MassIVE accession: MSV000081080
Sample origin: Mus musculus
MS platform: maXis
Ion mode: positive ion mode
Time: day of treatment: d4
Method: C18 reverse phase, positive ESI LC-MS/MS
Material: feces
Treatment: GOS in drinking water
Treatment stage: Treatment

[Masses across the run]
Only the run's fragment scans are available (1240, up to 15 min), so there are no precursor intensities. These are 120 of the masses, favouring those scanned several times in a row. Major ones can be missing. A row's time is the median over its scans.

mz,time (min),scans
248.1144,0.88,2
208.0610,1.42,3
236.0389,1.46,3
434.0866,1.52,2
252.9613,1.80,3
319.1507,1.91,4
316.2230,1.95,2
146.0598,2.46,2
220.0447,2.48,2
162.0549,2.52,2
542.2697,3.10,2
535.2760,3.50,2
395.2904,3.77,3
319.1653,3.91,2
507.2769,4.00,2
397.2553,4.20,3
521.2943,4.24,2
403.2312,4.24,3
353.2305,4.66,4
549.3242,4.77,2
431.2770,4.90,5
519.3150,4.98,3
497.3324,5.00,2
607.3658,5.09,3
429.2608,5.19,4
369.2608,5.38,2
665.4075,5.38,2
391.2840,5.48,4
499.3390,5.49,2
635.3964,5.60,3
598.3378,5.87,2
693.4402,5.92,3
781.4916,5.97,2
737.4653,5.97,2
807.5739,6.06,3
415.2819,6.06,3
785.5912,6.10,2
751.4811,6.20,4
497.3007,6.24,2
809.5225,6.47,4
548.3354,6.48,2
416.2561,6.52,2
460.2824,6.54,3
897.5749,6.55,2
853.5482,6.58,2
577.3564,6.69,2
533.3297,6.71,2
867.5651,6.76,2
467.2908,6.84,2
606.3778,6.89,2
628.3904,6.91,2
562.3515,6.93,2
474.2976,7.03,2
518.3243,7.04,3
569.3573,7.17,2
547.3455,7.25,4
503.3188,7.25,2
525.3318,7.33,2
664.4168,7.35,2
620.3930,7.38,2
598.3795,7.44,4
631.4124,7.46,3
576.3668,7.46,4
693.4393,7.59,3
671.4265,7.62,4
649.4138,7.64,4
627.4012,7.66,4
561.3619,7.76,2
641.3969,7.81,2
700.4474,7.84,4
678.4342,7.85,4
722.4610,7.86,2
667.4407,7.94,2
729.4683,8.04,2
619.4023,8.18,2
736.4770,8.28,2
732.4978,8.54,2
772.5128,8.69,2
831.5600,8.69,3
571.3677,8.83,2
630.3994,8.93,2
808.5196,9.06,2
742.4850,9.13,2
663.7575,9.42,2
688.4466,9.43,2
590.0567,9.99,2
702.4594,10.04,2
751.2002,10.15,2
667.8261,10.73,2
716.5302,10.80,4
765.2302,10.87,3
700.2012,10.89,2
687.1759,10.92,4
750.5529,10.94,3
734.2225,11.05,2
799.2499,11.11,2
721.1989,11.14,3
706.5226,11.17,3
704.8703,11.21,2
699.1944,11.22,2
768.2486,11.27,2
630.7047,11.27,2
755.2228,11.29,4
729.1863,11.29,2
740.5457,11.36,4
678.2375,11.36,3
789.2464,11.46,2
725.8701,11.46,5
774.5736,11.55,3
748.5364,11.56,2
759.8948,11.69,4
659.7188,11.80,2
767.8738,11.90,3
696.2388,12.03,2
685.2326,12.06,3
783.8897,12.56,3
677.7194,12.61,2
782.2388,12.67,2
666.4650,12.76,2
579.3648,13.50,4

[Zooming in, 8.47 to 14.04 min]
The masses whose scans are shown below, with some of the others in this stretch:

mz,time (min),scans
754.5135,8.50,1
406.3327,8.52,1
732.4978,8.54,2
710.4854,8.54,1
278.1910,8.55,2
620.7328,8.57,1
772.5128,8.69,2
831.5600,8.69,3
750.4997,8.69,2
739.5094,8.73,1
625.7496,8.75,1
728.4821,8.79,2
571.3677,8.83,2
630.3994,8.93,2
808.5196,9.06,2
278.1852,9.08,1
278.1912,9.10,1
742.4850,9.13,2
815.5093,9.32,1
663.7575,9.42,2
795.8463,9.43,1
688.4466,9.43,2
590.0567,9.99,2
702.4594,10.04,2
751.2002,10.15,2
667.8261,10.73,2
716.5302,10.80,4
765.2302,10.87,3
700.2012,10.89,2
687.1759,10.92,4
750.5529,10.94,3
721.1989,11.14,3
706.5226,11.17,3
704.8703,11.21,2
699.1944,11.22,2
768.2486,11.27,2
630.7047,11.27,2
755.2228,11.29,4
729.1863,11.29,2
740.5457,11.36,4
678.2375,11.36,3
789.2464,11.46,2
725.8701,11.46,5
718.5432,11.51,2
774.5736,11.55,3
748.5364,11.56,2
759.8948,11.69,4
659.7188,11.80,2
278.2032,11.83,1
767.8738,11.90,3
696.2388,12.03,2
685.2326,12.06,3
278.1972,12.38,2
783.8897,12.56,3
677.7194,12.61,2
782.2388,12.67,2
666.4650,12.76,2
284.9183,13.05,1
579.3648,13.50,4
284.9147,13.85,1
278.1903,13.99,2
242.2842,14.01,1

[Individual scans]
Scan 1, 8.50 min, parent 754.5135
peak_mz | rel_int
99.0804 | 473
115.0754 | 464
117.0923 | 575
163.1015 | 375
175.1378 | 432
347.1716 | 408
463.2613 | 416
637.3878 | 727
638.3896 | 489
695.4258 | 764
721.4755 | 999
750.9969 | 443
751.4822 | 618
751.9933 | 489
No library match. No formula scored well.

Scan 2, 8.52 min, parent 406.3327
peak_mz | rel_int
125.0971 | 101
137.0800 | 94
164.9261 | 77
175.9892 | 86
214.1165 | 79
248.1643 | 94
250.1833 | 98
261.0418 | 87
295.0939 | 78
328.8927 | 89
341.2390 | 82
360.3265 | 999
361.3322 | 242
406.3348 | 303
Tentative composition C25H44NO3+.
Fragment ions:
m/z 248.1643 C15H22NO2+
m/z 360.3265 C24H42NO+ (CH2O2 lost)
m/z 406.3348 C25H44NO3+ (precursor)

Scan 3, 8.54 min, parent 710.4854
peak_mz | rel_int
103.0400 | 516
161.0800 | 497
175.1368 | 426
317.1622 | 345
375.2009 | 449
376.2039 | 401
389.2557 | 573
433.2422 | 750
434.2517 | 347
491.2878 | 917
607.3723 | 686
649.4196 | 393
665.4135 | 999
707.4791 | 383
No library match. No formula scored well.

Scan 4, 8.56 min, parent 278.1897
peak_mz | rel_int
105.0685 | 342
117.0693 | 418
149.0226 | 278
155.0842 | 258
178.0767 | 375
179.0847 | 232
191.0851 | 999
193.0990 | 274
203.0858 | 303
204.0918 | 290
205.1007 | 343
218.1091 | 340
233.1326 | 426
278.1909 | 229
The ion is C20H24N+. Likely class: Dibenzocycloheptenes.
Fragment ions:
m/z 117.0693 C9H9+
m/z 155.0842 C12H11+
m/z 178.0767 C14H10+•
m/z 179.0847 C14H11+ (C6H13N lost)
m/z 191.0851 C15H11+ (C5H13N lost)
m/z 204.0918 C16H12+•
m/z 205.1007 C16H13+ (C4H11N lost)
m/z 218.1091 C17H14+•
m/z 233.1326 C18H17+ (C2H7N lost)
m/z 278.1909 C20H24N+ (precursor)

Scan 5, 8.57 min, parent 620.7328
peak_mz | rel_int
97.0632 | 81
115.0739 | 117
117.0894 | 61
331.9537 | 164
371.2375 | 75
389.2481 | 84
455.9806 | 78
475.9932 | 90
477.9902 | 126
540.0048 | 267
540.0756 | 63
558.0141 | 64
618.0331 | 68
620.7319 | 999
Likely inorganic or metal-containing ion. A better scan would help confirm this.

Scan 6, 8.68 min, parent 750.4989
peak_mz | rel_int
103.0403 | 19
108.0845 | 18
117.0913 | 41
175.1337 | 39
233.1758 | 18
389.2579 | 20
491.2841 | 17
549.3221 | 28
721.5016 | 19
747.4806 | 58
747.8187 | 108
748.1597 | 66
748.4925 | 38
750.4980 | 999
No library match. No formula scored well. Small ions: 117.0913 C6H13O2+.

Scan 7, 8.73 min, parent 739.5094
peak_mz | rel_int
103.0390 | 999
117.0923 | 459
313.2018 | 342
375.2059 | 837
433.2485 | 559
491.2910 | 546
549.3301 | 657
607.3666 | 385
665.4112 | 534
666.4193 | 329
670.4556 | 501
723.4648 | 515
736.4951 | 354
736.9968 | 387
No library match. No formula scored well. Small ions: 103.0390 C4H7O3+.

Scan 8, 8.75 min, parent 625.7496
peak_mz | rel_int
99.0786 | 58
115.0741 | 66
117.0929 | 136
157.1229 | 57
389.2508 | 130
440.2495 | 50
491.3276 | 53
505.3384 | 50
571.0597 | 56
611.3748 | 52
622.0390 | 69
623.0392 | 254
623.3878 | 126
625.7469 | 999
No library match. No formula scored well. Small ions: 157.1229 C9H17O2+.

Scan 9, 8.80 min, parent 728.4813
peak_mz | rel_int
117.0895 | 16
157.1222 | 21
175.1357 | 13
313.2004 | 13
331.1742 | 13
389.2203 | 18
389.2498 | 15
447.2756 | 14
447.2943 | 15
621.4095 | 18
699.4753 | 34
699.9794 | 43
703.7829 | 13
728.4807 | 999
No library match. No formula scored well.

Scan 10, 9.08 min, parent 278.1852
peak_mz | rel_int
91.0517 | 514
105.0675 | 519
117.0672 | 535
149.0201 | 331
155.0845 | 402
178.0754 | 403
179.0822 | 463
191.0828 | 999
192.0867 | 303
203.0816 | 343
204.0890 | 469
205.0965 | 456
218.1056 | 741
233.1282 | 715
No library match. No formula scored well. Small ions: 155.0845 C12H11+.

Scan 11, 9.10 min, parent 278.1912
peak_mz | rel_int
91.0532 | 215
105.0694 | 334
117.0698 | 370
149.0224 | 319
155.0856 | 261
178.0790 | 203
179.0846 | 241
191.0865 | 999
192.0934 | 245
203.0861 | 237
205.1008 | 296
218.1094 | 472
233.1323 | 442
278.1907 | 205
The ion is C20H24N+. Likely class: Dibenzocycloheptenes.
Fragment ions:
m/z 91.0532 C7H7+
m/z 105.0694 C8H9+
m/z 117.0698 C9H9+
m/z 155.0856 C12H11+
m/z 179.0846 C14H11+ (C6H13N lost)
m/z 192.0934 C15H12+•
m/z 205.1008 C16H13+ (C4H11N lost)
m/z 218.1094 C17H14+•
m/z 233.1323 C18H17+ (C2H7N lost)
m/z 278.1907 C20H24N+ (precursor)

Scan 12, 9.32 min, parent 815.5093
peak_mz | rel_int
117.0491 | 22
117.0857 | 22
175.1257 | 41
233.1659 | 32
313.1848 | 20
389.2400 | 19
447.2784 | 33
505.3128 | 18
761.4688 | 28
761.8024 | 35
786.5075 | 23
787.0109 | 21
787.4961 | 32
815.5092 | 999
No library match. No formula scored well.

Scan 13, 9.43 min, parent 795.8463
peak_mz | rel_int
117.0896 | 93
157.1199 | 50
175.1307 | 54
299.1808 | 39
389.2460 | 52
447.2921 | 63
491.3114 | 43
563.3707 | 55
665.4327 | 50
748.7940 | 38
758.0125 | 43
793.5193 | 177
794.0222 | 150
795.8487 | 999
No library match. No formula scored well.

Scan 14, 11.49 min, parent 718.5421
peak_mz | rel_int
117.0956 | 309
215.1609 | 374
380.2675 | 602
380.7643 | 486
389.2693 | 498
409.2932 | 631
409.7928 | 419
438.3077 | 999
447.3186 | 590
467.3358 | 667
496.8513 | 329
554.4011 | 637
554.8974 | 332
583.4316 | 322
Tentative composition C39H77NO8P+. A better scan would help confirm this.

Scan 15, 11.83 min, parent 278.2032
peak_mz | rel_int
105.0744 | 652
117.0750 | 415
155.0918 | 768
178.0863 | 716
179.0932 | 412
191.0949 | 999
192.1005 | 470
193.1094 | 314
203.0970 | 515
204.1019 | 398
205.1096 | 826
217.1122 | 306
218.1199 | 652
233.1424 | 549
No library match. No formula scored well.

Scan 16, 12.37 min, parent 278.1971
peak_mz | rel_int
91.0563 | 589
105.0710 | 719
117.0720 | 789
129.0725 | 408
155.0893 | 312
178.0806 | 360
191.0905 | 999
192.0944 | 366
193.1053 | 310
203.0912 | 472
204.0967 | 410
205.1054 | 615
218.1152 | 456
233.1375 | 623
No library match. No formula scored well. Precursor loses C2H7N to 233.1375.

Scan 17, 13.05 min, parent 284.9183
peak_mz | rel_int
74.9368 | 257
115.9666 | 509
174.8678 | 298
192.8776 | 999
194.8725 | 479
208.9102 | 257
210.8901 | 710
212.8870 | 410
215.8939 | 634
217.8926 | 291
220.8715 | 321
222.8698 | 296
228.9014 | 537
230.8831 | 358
Likely inorganic or metal-containing ion. A better scan would help confirm this.

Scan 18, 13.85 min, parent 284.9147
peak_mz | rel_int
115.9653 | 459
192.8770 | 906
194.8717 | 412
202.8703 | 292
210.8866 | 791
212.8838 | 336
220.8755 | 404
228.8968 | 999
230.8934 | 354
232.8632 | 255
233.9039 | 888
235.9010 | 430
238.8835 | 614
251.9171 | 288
Likely inorganic or metal-containing ion. A better scan would help confirm this.

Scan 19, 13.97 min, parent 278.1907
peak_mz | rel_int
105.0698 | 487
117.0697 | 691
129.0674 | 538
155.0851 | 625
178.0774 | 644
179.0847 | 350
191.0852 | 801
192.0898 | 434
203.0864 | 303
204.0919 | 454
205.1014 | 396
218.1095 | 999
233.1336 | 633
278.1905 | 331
The ion is C20H24N+.
Fragment ions:
m/z 105.0698 C8H9+
m/z 117.0697 C9H9+
m/z 155.0851 C12H11+
m/z 178.0774 C14H10+•
m/z 179.0847 C14H11+ (C6H13N lost)
m/z 191.0852 C15H11+ (C5H13N lost)
m/z 204.0919 C16H12+•
m/z 205.1014 C16H13+ (C4H11N lost)
m/z 218.1095 C17H14+•
m/z 278.1905 C20H24N+ (precursor)

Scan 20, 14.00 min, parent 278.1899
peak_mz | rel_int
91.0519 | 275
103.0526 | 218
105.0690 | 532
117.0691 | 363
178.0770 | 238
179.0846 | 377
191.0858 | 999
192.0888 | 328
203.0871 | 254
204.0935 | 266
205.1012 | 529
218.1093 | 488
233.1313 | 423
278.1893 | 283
The ion is C20H24N+.
Fragment ions:
m/z 105.0690 C8H9+
m/z 117.0691 C9H9+
m/z 178.0770 C14H10+•
m/z 179.0846 C14H11+ (C6H13N lost)
m/z 191.0858 C15H11+ (C5H13N lost)
m/z 204.0935 C16H12+•
m/z 205.1012 C16H13+ (C4H11N lost)
m/z 218.1093 C17H14+•
m/z 233.1313 C18H17+ (C2H7N lost)
m/z 278.1893 C20H24N+ (precursor)

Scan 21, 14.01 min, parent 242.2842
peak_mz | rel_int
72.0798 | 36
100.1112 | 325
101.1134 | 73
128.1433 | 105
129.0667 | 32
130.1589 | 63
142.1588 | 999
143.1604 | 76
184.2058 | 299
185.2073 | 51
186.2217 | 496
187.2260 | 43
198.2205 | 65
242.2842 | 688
[M]+ of C16H36N, probably Tetrabutylammonium, CCCC[N+](CCCC)(CCCC)CCCC. Likely class: Organonitrogen compounds.
Fragment ions:
m/z 100.1112 C6H14N+
m/z 128.1433 C8H18N+
m/z 130.1589 C8H20N+
m/z 142.1588 C9H20N+
m/z 184.2058 C12H26N+ (C4H10 lost)
m/z 186.2217 C12H28N+ (C4H8 lost)
m/z 198.2205 C13H28N+ (C3H8 lost)
m/z 242.2842 C16H36N+ (precursor)
Candidates for C16H36N [M]+, with the chance of each:
Tetrabutylammonium, CCCC[N+](CCCC)(CCCC)CCCC, p=80%
none of these, p=20%

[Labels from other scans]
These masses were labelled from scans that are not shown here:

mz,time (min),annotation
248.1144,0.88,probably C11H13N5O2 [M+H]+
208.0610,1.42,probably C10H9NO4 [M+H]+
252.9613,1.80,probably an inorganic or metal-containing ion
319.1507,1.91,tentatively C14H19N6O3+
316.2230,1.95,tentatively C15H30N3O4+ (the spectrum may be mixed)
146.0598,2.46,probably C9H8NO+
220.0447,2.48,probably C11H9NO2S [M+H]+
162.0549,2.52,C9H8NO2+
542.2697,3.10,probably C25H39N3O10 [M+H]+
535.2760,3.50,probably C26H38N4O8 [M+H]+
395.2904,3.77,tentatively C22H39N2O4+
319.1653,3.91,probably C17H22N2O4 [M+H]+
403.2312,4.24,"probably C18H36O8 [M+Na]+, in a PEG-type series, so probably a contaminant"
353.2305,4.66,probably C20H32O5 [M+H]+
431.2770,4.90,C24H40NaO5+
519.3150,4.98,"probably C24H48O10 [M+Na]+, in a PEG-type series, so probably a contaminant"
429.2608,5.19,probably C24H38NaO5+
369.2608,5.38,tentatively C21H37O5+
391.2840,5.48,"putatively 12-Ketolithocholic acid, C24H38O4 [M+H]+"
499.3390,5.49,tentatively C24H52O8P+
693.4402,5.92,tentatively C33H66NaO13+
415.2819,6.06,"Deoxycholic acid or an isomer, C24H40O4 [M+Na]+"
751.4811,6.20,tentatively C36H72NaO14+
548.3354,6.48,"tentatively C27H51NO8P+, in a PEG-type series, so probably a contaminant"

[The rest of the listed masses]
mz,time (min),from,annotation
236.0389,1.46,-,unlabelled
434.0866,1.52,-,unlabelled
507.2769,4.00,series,"likely an ethoxylated polymer, in a series 44.026 Da apart in neutral mass"
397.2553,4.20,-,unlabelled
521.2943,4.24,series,"likely an ethoxylated polymer, in a series 44.026 Da apart in neutral mass"
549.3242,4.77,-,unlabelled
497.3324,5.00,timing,"probably [M+H]+ of the molecule that gives 519.3150 (C24H48O10), in a PEG-type series, so probably a contaminant"
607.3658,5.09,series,"likely an ethoxylated polymer, in a series 44.026 Da apart in neutral mass"
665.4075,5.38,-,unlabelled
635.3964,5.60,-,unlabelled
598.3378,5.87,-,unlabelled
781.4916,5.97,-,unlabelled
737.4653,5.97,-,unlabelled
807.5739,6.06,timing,probably [2M+Na]+ of the molecule that gives 415.2819 (Deoxycholic acid or an isomer)
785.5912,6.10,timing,probably [2M+H]+ of the molecule that gives 415.2819 (Deoxycholic acid or an isomer)
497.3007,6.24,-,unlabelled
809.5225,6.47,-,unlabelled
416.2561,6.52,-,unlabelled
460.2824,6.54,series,"likely an ethoxylated polymer, in a series 44.026 Da apart in neutral mass"
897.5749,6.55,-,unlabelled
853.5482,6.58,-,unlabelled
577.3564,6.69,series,"likely an ethoxylated polymer, in a series 44.026 Da apart in neutral mass"
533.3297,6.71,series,"likely an ethoxylated polymer, in a series 44.026 Da apart in neutral mass"
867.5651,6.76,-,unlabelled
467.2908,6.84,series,"likely an ethoxylated polymer, in a series 44.026 Da apart in neutral mass"
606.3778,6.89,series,"likely an ethoxylated polymer, in a series 44.026 Da apart in neutral mass"
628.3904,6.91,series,"likely an ethoxylated polymer, in a series 44.026 Da apart in neutral mass"
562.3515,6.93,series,"likely an ethoxylated polymer, in a series 44.026 Da apart in neutral mass"
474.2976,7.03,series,"likely an ethoxylated polymer, in a series 44.026 Da apart in neutral mass"
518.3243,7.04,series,"likely an ethoxylated polymer, in a series 44.026 Da apart in neutral mass"
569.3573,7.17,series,"likely an ethoxylated polymer, in a series 44.026 Da apart in neutral mass"
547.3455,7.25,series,"likely an ethoxylated polymer, in a series 44.026 Da apart in neutral mass"
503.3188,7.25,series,"likely an ethoxylated polymer, in a series 44.026 Da apart in neutral mass"
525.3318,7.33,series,"likely an ethoxylated polymer, in a series 44.026 Da apart in neutral mass"
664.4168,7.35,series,"likely an ethoxylated polymer, in a series 44.026 Da apart in neutral mass"
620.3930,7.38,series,"likely an ethoxylated polymer, in a series 44.026 Da apart in neutral mass"
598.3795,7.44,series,"likely an ethoxylated polymer, in a series 44.026 Da apart in neutral mass"
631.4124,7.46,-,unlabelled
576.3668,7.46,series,"likely an ethoxylated polymer, in a series 44.026 Da apart in neutral mass"
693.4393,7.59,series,"likely an ethoxylated polymer, in a series 44.026 Da apart in neutral mass"
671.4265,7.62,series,"likely an ethoxylated polymer, in a series 44.026 Da apart in neutral mass"
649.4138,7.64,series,"likely an ethoxylated polymer, in a series 44.026 Da apart in neutral mass"
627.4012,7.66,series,"likely an ethoxylated polymer, in a series 44.026 Da apart in neutral mass"
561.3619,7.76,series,"likely an ethoxylated polymer, in a series 44.026 Da apart in neutral mass"
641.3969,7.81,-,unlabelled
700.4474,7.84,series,"likely an ethoxylated polymer, in a series 44.026 Da apart in neutral mass"
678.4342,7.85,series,"likely an ethoxylated polymer, in a series 44.026 Da apart in neutral mass"
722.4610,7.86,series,"likely an ethoxylated polymer, in a series 44.026 Da apart in neutral mass"
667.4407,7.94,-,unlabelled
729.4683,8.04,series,"likely an ethoxylated polymer, in a series 44.026 Da apart in neutral mass"
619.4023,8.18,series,"likely an ethoxylated polymer, in a series 44.026 Da apart in neutral mass"
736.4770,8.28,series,"likely an ethoxylated polymer, in a series 44.026 Da apart in neutral mass"
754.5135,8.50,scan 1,unlabelled
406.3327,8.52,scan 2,tentatively C25H44NO3+
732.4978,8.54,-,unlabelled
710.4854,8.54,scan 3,unlabelled
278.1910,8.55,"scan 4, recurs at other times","C20H24N+ (perhaps background, or a peak's tail)"
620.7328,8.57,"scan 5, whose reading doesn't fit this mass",unlabelled
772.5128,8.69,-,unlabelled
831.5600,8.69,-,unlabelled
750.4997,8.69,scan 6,unlabelled
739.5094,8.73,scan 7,unlabelled
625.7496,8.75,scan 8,unlabelled
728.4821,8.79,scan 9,unlabelled
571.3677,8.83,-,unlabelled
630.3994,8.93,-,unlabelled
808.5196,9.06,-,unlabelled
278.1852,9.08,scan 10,unlabelled
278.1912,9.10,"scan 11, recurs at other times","C20H24N+ (perhaps background, or a peak's tail)"
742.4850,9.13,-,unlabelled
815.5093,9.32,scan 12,unlabelled
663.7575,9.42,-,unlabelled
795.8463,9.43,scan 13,unlabelled
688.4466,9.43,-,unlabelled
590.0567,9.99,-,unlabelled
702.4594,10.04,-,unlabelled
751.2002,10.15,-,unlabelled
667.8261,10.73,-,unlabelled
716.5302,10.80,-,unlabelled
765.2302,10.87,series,"likely an ethoxylated polymer, in a series 44.026 Da apart in neutral mass"
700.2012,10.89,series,"likely an ethoxylated polymer, in a series 44.026 Da apart in neutral mass"
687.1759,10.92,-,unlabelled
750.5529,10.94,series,"likely an ethoxylated polymer, in a series 44.026 Da apart in neutral mass"
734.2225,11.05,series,"likely an ethoxylated polymer, in a series 44.026 Da apart in neutral mass"
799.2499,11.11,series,"likely an ethoxylated polymer, in a series 44.026 Da apart in neutral mass"
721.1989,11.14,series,"likely an ethoxylated polymer, in a series 44.026 Da apart in neutral mass"
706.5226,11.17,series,"likely an ethoxylated polymer, in a series 44.026 Da apart in neutral mass"
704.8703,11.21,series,"likely an ethoxylated polymer, in a series 44.026 Da apart in neutral mass"
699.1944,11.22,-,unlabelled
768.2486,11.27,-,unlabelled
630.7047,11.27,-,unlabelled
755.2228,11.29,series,"likely an ethoxylated polymer, in a series 44.026 Da apart in neutral mass"
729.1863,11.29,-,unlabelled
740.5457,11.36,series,"likely an ethoxylated polymer, in a series 44.026 Da apart in neutral mass"
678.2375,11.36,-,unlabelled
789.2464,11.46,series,"likely an ethoxylated polymer, in a series 44.026 Da apart in neutral mass"
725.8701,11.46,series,"likely an ethoxylated polymer, in a series 44.026 Da apart in neutral mass"
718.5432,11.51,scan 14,tentatively C39H77NO8P+
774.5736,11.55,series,"likely an ethoxylated polymer, in a series 44.026 Da apart in neutral mass"
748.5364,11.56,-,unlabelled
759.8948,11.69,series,"likely an ethoxylated polymer, in a series 44.026 Da apart in neutral mass"
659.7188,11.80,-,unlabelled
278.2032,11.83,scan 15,unlabelled
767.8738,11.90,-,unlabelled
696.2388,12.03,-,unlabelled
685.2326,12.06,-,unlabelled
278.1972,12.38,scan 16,unlabelled
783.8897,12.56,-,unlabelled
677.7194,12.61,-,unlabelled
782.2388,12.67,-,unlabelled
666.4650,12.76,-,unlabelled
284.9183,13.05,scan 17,probably an inorganic or metal-containing ion
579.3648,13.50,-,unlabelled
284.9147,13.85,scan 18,probably an inorganic or metal-containing ion
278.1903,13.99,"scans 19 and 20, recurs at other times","C20H24N+ (perhaps background, or a peak's tail)"
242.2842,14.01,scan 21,"likely Tetrabutylammonium, C16H36N [M]+, usually a lab contaminant"

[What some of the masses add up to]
- At 4.98 min, 2 masses probably come from one molecule, C24H48O10, in a PEG-type series, so probably a contaminant: 519.3150 [M+Na]+ and 497.3324 [M+H]+.
- At 6.06 min, 3 masses probably come from one molecule, Deoxycholic acid or an isomer (C24H40O4): 415.2819 [M+Na]+, 785.5912 [2M+H]+ and 807.5739 [2M+Na]+.